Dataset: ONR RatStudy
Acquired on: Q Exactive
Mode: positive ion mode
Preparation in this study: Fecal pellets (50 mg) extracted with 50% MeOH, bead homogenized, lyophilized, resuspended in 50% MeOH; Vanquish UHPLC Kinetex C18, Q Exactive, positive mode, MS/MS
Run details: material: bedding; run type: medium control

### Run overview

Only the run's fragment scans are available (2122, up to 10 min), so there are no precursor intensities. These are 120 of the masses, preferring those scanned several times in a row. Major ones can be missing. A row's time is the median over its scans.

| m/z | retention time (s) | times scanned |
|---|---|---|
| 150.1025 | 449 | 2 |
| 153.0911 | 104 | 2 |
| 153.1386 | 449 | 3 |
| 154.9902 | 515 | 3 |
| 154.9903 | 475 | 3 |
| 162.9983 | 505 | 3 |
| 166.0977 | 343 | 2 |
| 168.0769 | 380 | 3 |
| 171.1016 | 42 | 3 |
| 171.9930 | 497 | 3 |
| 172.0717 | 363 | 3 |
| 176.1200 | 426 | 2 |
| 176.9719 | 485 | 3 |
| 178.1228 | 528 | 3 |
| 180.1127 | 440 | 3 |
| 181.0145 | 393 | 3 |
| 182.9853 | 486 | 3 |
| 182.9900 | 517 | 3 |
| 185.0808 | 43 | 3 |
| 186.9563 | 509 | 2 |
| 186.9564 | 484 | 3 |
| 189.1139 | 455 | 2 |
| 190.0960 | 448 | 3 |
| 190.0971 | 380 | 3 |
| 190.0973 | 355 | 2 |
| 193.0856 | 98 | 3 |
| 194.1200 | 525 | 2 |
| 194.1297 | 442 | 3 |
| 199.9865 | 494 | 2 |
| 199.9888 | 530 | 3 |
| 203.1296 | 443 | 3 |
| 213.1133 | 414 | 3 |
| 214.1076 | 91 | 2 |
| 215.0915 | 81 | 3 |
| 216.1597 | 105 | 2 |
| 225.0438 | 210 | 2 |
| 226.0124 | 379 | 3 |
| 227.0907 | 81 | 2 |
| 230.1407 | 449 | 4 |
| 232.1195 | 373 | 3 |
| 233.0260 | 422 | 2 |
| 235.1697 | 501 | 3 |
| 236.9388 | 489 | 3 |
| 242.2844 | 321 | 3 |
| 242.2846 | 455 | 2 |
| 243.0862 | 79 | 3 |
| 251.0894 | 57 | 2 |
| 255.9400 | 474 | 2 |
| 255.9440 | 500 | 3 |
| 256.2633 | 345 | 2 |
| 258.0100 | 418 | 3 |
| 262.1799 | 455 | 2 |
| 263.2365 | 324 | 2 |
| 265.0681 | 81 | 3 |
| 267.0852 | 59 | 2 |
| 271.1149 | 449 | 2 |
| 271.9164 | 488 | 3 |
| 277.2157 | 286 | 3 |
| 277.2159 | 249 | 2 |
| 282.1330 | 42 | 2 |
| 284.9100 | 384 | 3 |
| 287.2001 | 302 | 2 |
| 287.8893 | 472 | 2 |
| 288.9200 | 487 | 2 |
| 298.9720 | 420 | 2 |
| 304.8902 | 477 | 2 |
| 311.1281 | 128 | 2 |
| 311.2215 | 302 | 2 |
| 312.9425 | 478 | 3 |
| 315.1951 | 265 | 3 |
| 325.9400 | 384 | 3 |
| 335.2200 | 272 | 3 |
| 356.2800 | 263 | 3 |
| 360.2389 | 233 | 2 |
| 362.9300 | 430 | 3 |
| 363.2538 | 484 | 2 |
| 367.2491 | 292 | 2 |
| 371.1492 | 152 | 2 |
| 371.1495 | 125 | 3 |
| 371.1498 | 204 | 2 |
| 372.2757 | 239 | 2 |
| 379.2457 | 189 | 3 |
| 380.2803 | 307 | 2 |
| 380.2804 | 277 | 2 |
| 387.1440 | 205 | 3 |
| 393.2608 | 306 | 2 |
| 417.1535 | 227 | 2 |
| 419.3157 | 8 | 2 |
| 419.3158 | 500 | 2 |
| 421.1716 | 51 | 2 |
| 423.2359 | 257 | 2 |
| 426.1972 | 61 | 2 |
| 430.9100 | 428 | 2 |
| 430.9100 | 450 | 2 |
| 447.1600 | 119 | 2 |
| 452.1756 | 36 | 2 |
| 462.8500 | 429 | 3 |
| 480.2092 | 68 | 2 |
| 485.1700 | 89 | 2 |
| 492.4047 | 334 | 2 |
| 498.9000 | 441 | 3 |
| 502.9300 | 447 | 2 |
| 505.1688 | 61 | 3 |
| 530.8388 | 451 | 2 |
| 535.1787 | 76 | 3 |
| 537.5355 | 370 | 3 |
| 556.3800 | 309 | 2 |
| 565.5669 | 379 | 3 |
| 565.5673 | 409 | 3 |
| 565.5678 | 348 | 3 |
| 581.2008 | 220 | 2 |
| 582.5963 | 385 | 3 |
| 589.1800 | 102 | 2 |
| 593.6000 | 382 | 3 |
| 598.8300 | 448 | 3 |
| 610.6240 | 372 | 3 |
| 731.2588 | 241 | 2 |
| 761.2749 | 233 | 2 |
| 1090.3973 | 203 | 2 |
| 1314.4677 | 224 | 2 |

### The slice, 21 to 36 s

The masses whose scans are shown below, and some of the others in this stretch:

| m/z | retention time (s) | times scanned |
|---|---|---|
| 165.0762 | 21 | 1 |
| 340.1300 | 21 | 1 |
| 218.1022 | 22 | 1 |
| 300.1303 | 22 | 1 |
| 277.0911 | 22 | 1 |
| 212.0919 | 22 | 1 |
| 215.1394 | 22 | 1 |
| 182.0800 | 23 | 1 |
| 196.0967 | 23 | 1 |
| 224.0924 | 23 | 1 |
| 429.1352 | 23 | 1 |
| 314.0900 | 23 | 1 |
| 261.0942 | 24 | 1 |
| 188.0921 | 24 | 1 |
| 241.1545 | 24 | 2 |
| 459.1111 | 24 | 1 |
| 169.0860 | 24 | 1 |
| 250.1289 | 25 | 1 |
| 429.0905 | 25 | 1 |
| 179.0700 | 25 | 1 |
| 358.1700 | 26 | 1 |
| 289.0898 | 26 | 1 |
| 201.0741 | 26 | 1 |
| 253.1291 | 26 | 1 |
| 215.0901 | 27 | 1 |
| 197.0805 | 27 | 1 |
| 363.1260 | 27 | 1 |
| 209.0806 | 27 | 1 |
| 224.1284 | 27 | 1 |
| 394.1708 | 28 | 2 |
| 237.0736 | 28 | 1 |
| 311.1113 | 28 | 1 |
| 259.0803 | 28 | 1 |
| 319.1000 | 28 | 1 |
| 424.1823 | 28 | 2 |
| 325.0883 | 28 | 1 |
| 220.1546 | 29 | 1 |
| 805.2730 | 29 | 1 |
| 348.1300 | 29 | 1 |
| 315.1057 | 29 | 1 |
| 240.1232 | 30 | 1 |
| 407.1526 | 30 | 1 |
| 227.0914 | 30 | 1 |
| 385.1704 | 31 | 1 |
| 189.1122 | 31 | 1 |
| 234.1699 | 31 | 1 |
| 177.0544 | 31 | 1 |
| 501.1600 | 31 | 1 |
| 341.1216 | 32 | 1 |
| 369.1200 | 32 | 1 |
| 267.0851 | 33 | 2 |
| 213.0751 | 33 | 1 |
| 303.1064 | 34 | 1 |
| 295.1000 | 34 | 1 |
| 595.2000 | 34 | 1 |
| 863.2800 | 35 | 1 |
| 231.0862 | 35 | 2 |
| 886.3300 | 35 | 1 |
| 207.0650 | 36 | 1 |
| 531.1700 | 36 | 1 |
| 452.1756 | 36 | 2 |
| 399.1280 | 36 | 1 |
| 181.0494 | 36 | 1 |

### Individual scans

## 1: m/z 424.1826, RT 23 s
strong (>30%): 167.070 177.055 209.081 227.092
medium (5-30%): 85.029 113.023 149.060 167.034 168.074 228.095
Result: C17H30NO11+; most likely C17H26O11 as [M+NH4]+. No structure assigned.
Annotated peaks:
  85.029: C4H5O2+
  113.023: C5H5O3+
  149.060: C9H9O2+
  167.034: C8H7O4+
  167.070: C9H11O3+
  177.055: C10H9O3+
  209.081: C11H13O4+
  227.092: C11H15O5+
Ranked candidates for C17H26O11 [M+NH4]+:
  15% COc1cc(C(O)C(O)CO)cc(OC)c1OC1OC(CO)C(O)C(O)C1O
  13% COc1cc(C(O)C(CO)OC2OC(CO)C(O)C(O)C2O)cc(OC)c1O
  12% COc1cc(C(OC2OC(CO)C(O)C(O)C2O)C(O)CO)cc(OC)c1O
  3% COc1cc(C(O)C(O)COC2OC(CO)C(O)C(O)C2O)cc(OC)c1O
  57% not listed

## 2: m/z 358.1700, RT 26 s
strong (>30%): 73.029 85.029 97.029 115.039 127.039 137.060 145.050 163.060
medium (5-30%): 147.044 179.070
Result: Tentatively Gaultherioside, CCOC1OC(COC2OCC(O)C(O)C2O)C(O)C(O)C1O or a related isomer (C13H24O10, [M+NH4]+). Class: Organooxygen compounds.
Annotated peaks:
  73.029: C3H5O2+
  85.029: C4H5O2+
  97.029: C5H5O2+
  115.039: C5H7O3+
  127.039: C6H7O3+
  137.060: C8H9O2+
  145.050: C6H9O4+
  147.044: C9H7O2+
  163.060: C6H11O5+
  179.070: C10H11O3+

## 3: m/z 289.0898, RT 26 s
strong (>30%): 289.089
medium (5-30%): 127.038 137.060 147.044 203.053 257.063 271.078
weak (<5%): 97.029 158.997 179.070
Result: Ion formula probably C10H18NaO8+.
Annotated peaks:
  97.029: C5H5O2+
  137.060: C8H9O2+
  147.044: C9H7O2+
  203.053: C6H12NaO6+ (C4H6O2 lost)
  257.063: C9H14NaO7+ (CH4O lost)
  271.078: C10H16NaO7+ (H2O lost)
  289.089: precursor

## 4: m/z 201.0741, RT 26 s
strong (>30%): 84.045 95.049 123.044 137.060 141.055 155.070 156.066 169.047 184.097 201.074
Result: Ion formula probably C7H14NaO5+. The call may need more than this one scan.

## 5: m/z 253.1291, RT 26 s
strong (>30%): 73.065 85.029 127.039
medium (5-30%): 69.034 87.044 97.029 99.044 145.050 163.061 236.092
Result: C10H21O7+; most likely C10H20O7 as [M+H]+. No structure assigned.
Annotated peaks:
  69.034: C4H5O+
  73.065: C4H9O+
  85.029: C4H5O2+
  87.044: C4H7O2+
  97.029: C5H5O2+
  99.044: C5H7O2+
  127.039: C6H7O3+
  163.061: C6H11O5+ (C4H10O2 lost)

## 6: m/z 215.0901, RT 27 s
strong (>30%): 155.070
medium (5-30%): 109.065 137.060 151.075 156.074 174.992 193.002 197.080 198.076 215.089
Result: C10H15O5+; most likely C10H14O5 as [M+H]+. No structure assigned.
Annotated peaks:
  109.065: C7H9O+
  137.060: C8H9O2+ (C2H6O3 lost)
  151.075: C9H11O2+ (CH2O2 + H2O lost)
  155.070: C8H11O3+ (C2H4O2 lost)
  197.080: C10H13O4+ (H2O lost)

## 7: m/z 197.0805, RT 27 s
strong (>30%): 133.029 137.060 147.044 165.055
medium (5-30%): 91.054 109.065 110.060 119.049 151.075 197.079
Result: Ion formula probably C10H13O4+. This scan alone may not settle the call.
Annotated peaks:
  91.054: C7H7+
  109.065: C7H9O+ (C3H4O3 lost)
  119.049: C8H7O+ (C2H6O3 lost)
  133.029: C8H5O2+
  137.060: C8H9O2+ (C2H4O2 lost)
  147.044: C9H7O2+
  151.075: C9H11O2+ (CH2O2 lost)
  165.055: C9H9O3+ (CH4O lost)
  197.079: precursor

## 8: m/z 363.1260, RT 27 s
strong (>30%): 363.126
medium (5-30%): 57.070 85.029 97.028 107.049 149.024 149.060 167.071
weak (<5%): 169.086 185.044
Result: Comes out with scan 2, and together they fit one molecule, C13H24O10, as [M+NH4]+ there and [M+Na]+ here. Tentatively Gaultherioside, CCOC1OC(COC2OCC(O)C(O)C2O)C(O)C(O)C1O or a related isomer (C13H24O10, [M+Na]+). Class: Organooxygen compounds. Another ion of the same compound would help confirm this.
Annotated peaks:
  57.070: C4H9+
  85.029: C4H5O2+
  97.028: C5H5O2+
  107.049: C7H7O+
  149.024: C8H5O3+
  149.060: C9H9O2+
  167.071: C9H11O3+
  169.086: C9H13O3+
  185.044: C8H9O5+
  363.126: precursor

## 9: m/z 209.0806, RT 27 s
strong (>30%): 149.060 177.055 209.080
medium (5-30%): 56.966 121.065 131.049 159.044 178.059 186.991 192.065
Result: The ion is C11H13O4+.
Annotated peaks:
  121.065: C8H9O+ (C3H4O3 lost)
  131.049: C9H7O+ (C2H6O3 lost)
  149.060: C9H9O2+ (C2H4O2 lost)
  159.044: C10H7O2+
  177.055: C10H9O3+ (CH4O lost)
  209.080: precursor

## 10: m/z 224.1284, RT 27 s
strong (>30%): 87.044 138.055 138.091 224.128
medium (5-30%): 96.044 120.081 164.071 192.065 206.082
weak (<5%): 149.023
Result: The ion is C12H18NO3+.
Annotated peaks:
  87.044: C4H7O2+
  96.044: C5H6NO+
  120.081: C8H10N+
  138.055: C7H8NO2+ (C5H10O lost)
  138.091: C8H12NO+ (C4H6O2 lost)
  164.071: C9H10NO2+ (C3H8O lost)
  224.128: precursor

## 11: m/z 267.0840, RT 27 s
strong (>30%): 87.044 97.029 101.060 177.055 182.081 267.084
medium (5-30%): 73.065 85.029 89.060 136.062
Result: Low-mass fragments fit 89.060 C4H9O2+, 87.044 C4H7O2+, 85.029 C4H5O2+, 73.065 C4H9O+. Commonly read as 89.060 (polyethylene glycol unit), though other structures fit. Formula: undetermined. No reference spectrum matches.

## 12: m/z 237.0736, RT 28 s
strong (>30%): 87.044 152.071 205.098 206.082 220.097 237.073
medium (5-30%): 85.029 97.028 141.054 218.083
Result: Appears at about the same time as scan 6, and together they fit one molecule, C10H14O5, as [M+H]+ there and [M+Na]+ here. The ion is then C10H14NaO5+.
Annotated peaks:
  85.029: C4H5O2+
  87.044: C4H7O2+
  97.028: C5H5O2+
  141.054: C7H9O3+ (C3H5NaO2 lost)
  237.073: precursor

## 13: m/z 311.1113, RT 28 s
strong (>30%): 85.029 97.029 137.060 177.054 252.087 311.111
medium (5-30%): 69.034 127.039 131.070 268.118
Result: Low-mass fragments fit 85.029 C4H5O2+, 69.034 C4H5O+. Ranked ion formulas (unconfirmed): C15H19O7+, score 0.13. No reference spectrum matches.

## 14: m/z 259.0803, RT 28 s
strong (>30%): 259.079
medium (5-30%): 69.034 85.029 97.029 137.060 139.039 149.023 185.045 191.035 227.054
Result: Mass differences fit CH4O to 227.054, C6H10O5 to 97.029. Low-mass fragments fit 85.029 C4H5O2+, 69.034 C4H5O+. Formula: undetermined. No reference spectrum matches.

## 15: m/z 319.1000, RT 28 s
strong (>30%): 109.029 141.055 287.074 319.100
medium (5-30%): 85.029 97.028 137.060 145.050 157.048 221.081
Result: Mass differences fit CH4O to 287.074. Ranked ion formulas (unconfirmed): C17H19O4S+, score 0.71; C11H20NaO9+, score 0.29. Assuming C17H19O4S+: assigned product ions: 287.074 C16H15O3S+, 221.081 C12H13O4+, 145.050 C6H9O4+, 141.055 C7H9O3+, 137.060 C8H9O2+, 109.029 C6H5O2+, 97.028 C5H5O2+, 85.029 C4H5O2+. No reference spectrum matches.

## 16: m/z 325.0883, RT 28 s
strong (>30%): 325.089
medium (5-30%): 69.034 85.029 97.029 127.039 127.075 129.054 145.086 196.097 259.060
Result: Low-mass fragments fit 145.086 C7H13O3+, 127.039 C6H7O3+, 97.029 C5H5O2+, 85.029 C4H5O2+, 69.034 C4H5O+. Ranked ion formulas (unconfirmed): C10H17N2O10+, score 0.43; C11H21N2O5S2+, score 0.14. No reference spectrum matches.

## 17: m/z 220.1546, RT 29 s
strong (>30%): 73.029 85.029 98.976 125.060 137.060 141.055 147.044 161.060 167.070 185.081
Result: Ion formula probably C10H22NO4+.

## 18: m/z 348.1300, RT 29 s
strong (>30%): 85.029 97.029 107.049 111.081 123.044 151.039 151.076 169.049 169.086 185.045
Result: Ion formula probably C14H22NO9+.
Annotated peaks:
  85.029: C4H5O2+
  97.029: C5H5O2+
  107.049: C7H7O+
  111.081: C7H11O+
  123.044: C7H7O2+
  151.039: C8H7O3+
  151.076: C9H11O2+
  169.049: C8H9O4+
  169.086: C9H13O3+
  185.045: C8H9O5+

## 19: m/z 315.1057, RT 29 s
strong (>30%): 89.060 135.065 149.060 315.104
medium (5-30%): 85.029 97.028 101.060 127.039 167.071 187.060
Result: Low-mass fragments fit 101.060 C5H9O2+, 89.060 C4H9O2+, 85.029 C4H5O2+. Commonly read as 89.060 (polyethylene glycol unit), though other structures fit. Ranked ion formulas (unconfirmed): C14H19O8+, score 0.33. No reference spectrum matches.

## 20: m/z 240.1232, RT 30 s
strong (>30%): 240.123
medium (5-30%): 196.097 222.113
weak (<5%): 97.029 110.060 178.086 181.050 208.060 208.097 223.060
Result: Ion formula probably C12H18NO4+. Another ion of the same compound would help confirm this.
Annotated peaks:
  97.029: C5H5O2+
  110.060: C6H8NO+
  178.086: C10H12NO2+ (C2H6O2 lost)
  181.050: C9H9O4+ (C3H9N lost)
  196.097: C10H14NO3+ (C2H4O lost)
  208.097: C11H14NO3+ (CH4O lost)
  222.113: C12H16NO3+ (H2O lost)
  240.123: precursor

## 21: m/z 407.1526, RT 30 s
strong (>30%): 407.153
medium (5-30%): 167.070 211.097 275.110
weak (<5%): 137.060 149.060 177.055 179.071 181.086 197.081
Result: Appears at about the same time as scan 1, and together they fit one molecule, C17H26O11, as [M+NH4]+ there and [M+H]+ here. From this scan alone: C15H28NaO11+; most likely C15H28O11 as [M+Na]+. No structure assigned. Another ion of the same compound would help confirm this.
Annotated peaks:
  137.060: C8H9O2+
  149.060: C9H9O2+
  167.070: C9H11O3+
  177.055: C10H9O3+
  179.071: C10H11O3+
  181.086: C10H13O3+
  197.081: C10H13O4+
  211.097: C11H15O4+
  275.110: C10H20NaO7+
  407.153: precursor

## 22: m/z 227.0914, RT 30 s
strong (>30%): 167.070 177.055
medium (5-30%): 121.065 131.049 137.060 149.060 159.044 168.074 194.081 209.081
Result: The ion is C11H15O5+.
Annotated peaks:
  121.065: C8H9O+
  131.049: C9H7O+
  137.060: C8H9O2+ (C3H6O3 lost)
  149.060: C9H9O2+ (C2H6O3 lost)
  159.044: C10H7O2+
  167.070: C9H11O3+ (C2H4O2 lost)
  177.055: C10H9O3+
  209.081: C11H13O4+ (H2O lost)

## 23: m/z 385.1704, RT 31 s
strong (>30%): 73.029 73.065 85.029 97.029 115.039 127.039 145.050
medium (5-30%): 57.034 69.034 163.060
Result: Ion formula probably C15H29O11+.
Annotated peaks:
  57.034: C3H5O+
  69.034: C4H5O+
  73.029: C3H5O2+
  73.065: C4H9O+
  85.029: C4H5O2+
  97.029: C5H5O2+
  115.039: C5H7O3+
  127.039: C6H7O3+
  145.050: C6H9O4+
  163.060: C6H11O5+

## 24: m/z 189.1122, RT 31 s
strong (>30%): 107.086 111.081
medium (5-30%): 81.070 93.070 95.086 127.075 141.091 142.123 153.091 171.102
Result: The ion is C9H17O4+.
Annotated peaks:
  81.070: C6H9+
  93.070: C7H9+
  95.086: C7H11+ (C2H6O4 lost)
  107.086: C8H11+
  111.081: C7H11O+ (C2H6O3 lost)
  127.075: C7H11O2+ (C2H6O2 lost)
  141.091: C8H13O2+ (CH4O2 lost)
  153.091: C9H13O2+ (2 H2O lost)
  171.102: C9H15O3+ (H2O lost)

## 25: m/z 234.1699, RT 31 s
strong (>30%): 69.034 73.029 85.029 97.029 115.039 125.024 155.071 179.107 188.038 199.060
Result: Ion formula probably C11H24NO4+.

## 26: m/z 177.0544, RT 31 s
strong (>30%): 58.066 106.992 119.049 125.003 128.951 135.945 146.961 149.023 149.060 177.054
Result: The ion is C10H9O3+. Possibly formed in the source.

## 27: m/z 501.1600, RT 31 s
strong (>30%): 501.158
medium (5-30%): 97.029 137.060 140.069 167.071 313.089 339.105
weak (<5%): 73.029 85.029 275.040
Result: Ion formula probably C20H30NaO13+. This scan alone may not settle the call.
Annotated peaks:
  73.029: C3H5O2+
  85.029: C4H5O2+
  97.029: C5H5O2+
  137.060: C8H9O2+
  167.071: C9H11O3+
  275.040: C10H11O9+
  313.089: C12H18NaO8+
  339.105: C14H20NaO8+
  501.158: precursor

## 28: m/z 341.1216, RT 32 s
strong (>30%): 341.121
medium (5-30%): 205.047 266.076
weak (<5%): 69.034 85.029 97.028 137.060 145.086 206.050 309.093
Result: C14H22NaO8+; most likely C14H22O8 as [M+Na]+. No structure assigned. This scan alone may not settle the call.
Annotated peaks:
  69.034: C4H5O+
  85.029: C4H5O2+
  97.028: C5H5O2+
  137.060: C8H9O2+
  145.086: C7H13O3+
  205.047: C9H10NaO4+
  266.076: C11H15NaO6+•
  309.093: C13H18NaO7+ (CH4O lost)
  341.121: precursor

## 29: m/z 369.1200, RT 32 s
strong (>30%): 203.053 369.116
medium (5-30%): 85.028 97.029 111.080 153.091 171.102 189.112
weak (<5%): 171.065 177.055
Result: Low-mass fragments fit 85.028 C4H5O2+. Ranked ion formulas (unconfirmed): C18H17N4O5+, score 0.19. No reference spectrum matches.

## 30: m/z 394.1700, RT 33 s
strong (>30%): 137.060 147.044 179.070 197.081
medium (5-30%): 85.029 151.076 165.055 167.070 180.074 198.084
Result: C16H28NO10+; most likely C16H24O10 as [M+NH4]+. No structure assigned.
Annotated peaks:
  85.029: C4H5O2+
  137.060: C8H9O2+
  147.044: C9H7O2+
  151.076: C9H11O2+
  165.055: C9H9O3+
  167.070: C9H11O3+
  179.070: C10H11O3+
  197.081: C10H13O4+
Ranked candidates for C16H24O10 [M+NH4]+:
  6% Guaiacylglycerol 2-glucoside, COc1cc(C(O)C(CO)OC2OC(CO)C(O)C(O)C2O)ccc1O
  6% COc1cc(C(O)C(O)CO)ccc1OC1OC(CO)C(O)C(O)C1O
  88% not listed

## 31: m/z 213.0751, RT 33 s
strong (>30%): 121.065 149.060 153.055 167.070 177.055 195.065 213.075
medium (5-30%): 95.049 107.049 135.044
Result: C10H13O5+; most likely C10H12O5 as [M+H]+. No structure assigned.
Annotated peaks:
  95.049: C6H7O+
  107.049: C7H7O+
  121.065: C8H9O+ (C2H4O4 lost)
  135.044: C8H7O2+ (C2H6O3 lost)
  149.060: C9H9O2+ (CH2O2 + H2O lost)
  153.055: C8H9O3+ (C2H4O2 lost)
  167.070: C9H11O3+ (CH2O2 lost)
  177.055: C10H9O3+ (2 H2O lost)
  195.065: C10H11O4+ (H2O lost)
  213.075: precursor

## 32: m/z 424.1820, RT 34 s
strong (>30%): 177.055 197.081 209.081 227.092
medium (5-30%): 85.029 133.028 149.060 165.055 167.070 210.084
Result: C17H30NO11+; most likely C17H26O11 as [M+NH4]+. No structure assigned.
Annotated peaks:
  85.029: C4H5O2+
  133.028: C8H5O2+
  149.060: C9H9O2+
  165.055: C9H9O3+
  167.070: C9H11O3+
  177.055: C10H9O3+
  197.081: C10H13O4+
  209.081: C11H13O4+
  227.092: C11H15O5+
Ranked candidates for C17H26O11 [M+NH4]+:
  10% COc1cc(C(O)C(O)CO)cc(OC)c1OC1OC(CO)C(O)C(O)C1O
  90% not listed

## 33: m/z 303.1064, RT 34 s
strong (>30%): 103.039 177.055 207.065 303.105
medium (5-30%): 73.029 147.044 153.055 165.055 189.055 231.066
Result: C13H19O8+; most likely C13H18O8 as [M+H]+. No structure assigned.
Annotated peaks:
  73.029: C3H5O2+
  103.039: C4H7O3+
  147.044: C9H7O2+
  153.055: C8H9O3+
  165.055: C9H9O3+
  177.055: C10H9O3+
  189.055: C11H9O3+
  207.065: C11H11O4+
  231.066: C13H11O4+
  303.105: precursor
Ranked candidates for C13H18O8 [M+H]+:
  19% Tachioside, COc1cc(OC2OC(CO)C(O)C(O)C2O)ccc1O
  81% not listed

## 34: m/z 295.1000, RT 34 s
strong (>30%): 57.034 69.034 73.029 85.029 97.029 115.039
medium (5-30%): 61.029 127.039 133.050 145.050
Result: The ion is C11H19O9+.
Annotated peaks:
  57.034: C3H5O+
  61.029: C2H5O2+
  69.034: C4H5O+
  73.029: C3H5O2+
  85.029: C4H5O2+
  97.029: C5H5O2+
  115.039: C5H7O3+
  127.039: C6H7O3+
  133.050: C5H9O4+
  145.050: C6H9O4+

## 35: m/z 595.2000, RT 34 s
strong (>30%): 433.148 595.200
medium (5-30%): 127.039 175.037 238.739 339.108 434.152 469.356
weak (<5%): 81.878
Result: Ion formula probably C26H36NaO14+.
Annotated peaks:
  127.039: C6H7O3+
  175.037: C8H8NaO3+
  339.108: C16H19O8+
  433.148: C20H26NaO9+
  595.200: precursor

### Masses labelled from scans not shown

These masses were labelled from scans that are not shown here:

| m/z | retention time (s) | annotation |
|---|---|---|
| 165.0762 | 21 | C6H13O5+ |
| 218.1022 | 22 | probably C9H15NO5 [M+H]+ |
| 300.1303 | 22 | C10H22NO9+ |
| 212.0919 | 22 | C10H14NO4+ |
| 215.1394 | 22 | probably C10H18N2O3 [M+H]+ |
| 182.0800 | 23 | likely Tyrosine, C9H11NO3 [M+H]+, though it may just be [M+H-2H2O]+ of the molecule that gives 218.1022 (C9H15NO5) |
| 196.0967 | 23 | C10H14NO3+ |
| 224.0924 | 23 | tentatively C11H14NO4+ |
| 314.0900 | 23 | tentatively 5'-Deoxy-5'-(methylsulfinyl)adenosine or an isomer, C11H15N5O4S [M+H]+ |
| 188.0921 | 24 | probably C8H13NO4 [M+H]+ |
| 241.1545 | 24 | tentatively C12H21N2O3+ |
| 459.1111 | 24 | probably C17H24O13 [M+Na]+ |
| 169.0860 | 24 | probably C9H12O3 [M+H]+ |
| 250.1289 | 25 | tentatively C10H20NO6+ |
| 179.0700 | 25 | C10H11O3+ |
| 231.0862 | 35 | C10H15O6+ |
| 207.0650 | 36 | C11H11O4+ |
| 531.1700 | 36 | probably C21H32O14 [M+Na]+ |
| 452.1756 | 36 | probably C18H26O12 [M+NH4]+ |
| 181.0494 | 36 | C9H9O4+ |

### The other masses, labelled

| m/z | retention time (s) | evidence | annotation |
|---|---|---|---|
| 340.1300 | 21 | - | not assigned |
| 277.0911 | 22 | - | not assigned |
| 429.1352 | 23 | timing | probably [M+Na]+ of the molecule that gives 424.1823 (C17H26O11) |
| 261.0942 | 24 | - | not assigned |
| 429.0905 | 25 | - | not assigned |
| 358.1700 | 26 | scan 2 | tentatively Gaultherioside or an isomer, C13H24O10 [M+NH4]+ |
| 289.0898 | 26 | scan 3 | tentatively C10H18NaO8+ |
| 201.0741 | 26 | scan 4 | tentatively C7H14NaO5+ |
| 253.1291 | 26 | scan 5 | probably C10H20O7 [M+H]+ |
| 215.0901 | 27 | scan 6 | probably C10H14O5 [M+H]+ |
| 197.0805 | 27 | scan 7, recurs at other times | tentatively C10H13O4+ (perhaps background, or a peak's tail) |
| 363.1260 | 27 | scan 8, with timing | probably [M+Na]+ of the molecule that gives 358.1700 (tentatively Gaultherioside or an isomer) |
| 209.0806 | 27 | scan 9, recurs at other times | C11H13O4+ (perhaps background, or a peak's tail) |
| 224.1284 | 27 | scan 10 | C12H18NO3+ |
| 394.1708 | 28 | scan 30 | probably C16H24O10 [M+NH4]+ |
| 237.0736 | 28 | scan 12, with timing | probably [M+Na]+ of the molecule that gives 215.0901 (C10H14O5) |
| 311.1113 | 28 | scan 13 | not assigned |
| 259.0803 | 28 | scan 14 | not assigned |
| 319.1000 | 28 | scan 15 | not assigned |
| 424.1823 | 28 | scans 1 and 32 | probably C17H26O11 [M+NH4]+ |
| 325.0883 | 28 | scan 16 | not assigned |
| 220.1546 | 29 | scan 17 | tentatively C10H22NO4+ |
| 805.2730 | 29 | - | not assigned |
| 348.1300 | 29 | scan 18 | tentatively C14H22NO9+ |
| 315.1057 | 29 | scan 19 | not assigned |
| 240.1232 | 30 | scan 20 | tentatively C12H18NO4+ |
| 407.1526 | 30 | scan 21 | probably C15H28O11 [M+Na]+ |
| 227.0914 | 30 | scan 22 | C11H15O5+ |
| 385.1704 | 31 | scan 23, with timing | probably [M+H]+ of the molecule that gives 407.1526 (C15H28O11) |
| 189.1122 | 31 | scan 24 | C9H17O4+ |
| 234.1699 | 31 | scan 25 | tentatively C11H24NO4+ |
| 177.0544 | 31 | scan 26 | probably C10H9O3+ |
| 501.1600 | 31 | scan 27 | tentatively C20H30NaO13+ |
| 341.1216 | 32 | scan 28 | probably C14H22O8 [M+Na]+ |
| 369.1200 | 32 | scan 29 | not assigned |
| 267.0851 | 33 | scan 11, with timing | probably [M+H-2H2O]+ of the molecule that gives 303.1064 (C13H18O8) |
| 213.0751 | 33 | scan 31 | probably C10H12O5 [M+H]+ |
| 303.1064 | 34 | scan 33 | probably C13H18O8 [M+H]+ |
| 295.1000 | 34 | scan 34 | C11H19O9+ |
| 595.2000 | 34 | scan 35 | tentatively C26H36NaO14+ |
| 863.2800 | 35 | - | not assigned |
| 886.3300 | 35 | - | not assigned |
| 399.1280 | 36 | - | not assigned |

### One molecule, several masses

- At 26 s, 2 masses probably come from one molecule, tentatively Gaultherioside or an isomer (C13H24O10): 358.1700 [M+NH4]+ and 363.1260 [M+Na]+.
- At 27 s, 2 masses probably come from one molecule, C10H14O5: 215.0901 [M+H]+ and 237.0736 [M+Na]+.
- At 28 s, 2 masses probably come from one molecule, C17H26O11: 424.1823 [M+NH4]+ and 429.1352 [M+Na]+.
- At 30 s, 2 masses probably come from one molecule, C15H28O11: 407.1526 [M+Na]+ and 385.1704 [M+H]+.
- At 34 s, 2 masses probably come from one molecule, C13H18O8: 303.1064 [M+H]+ and 267.0851 [M+H-2H2O]+.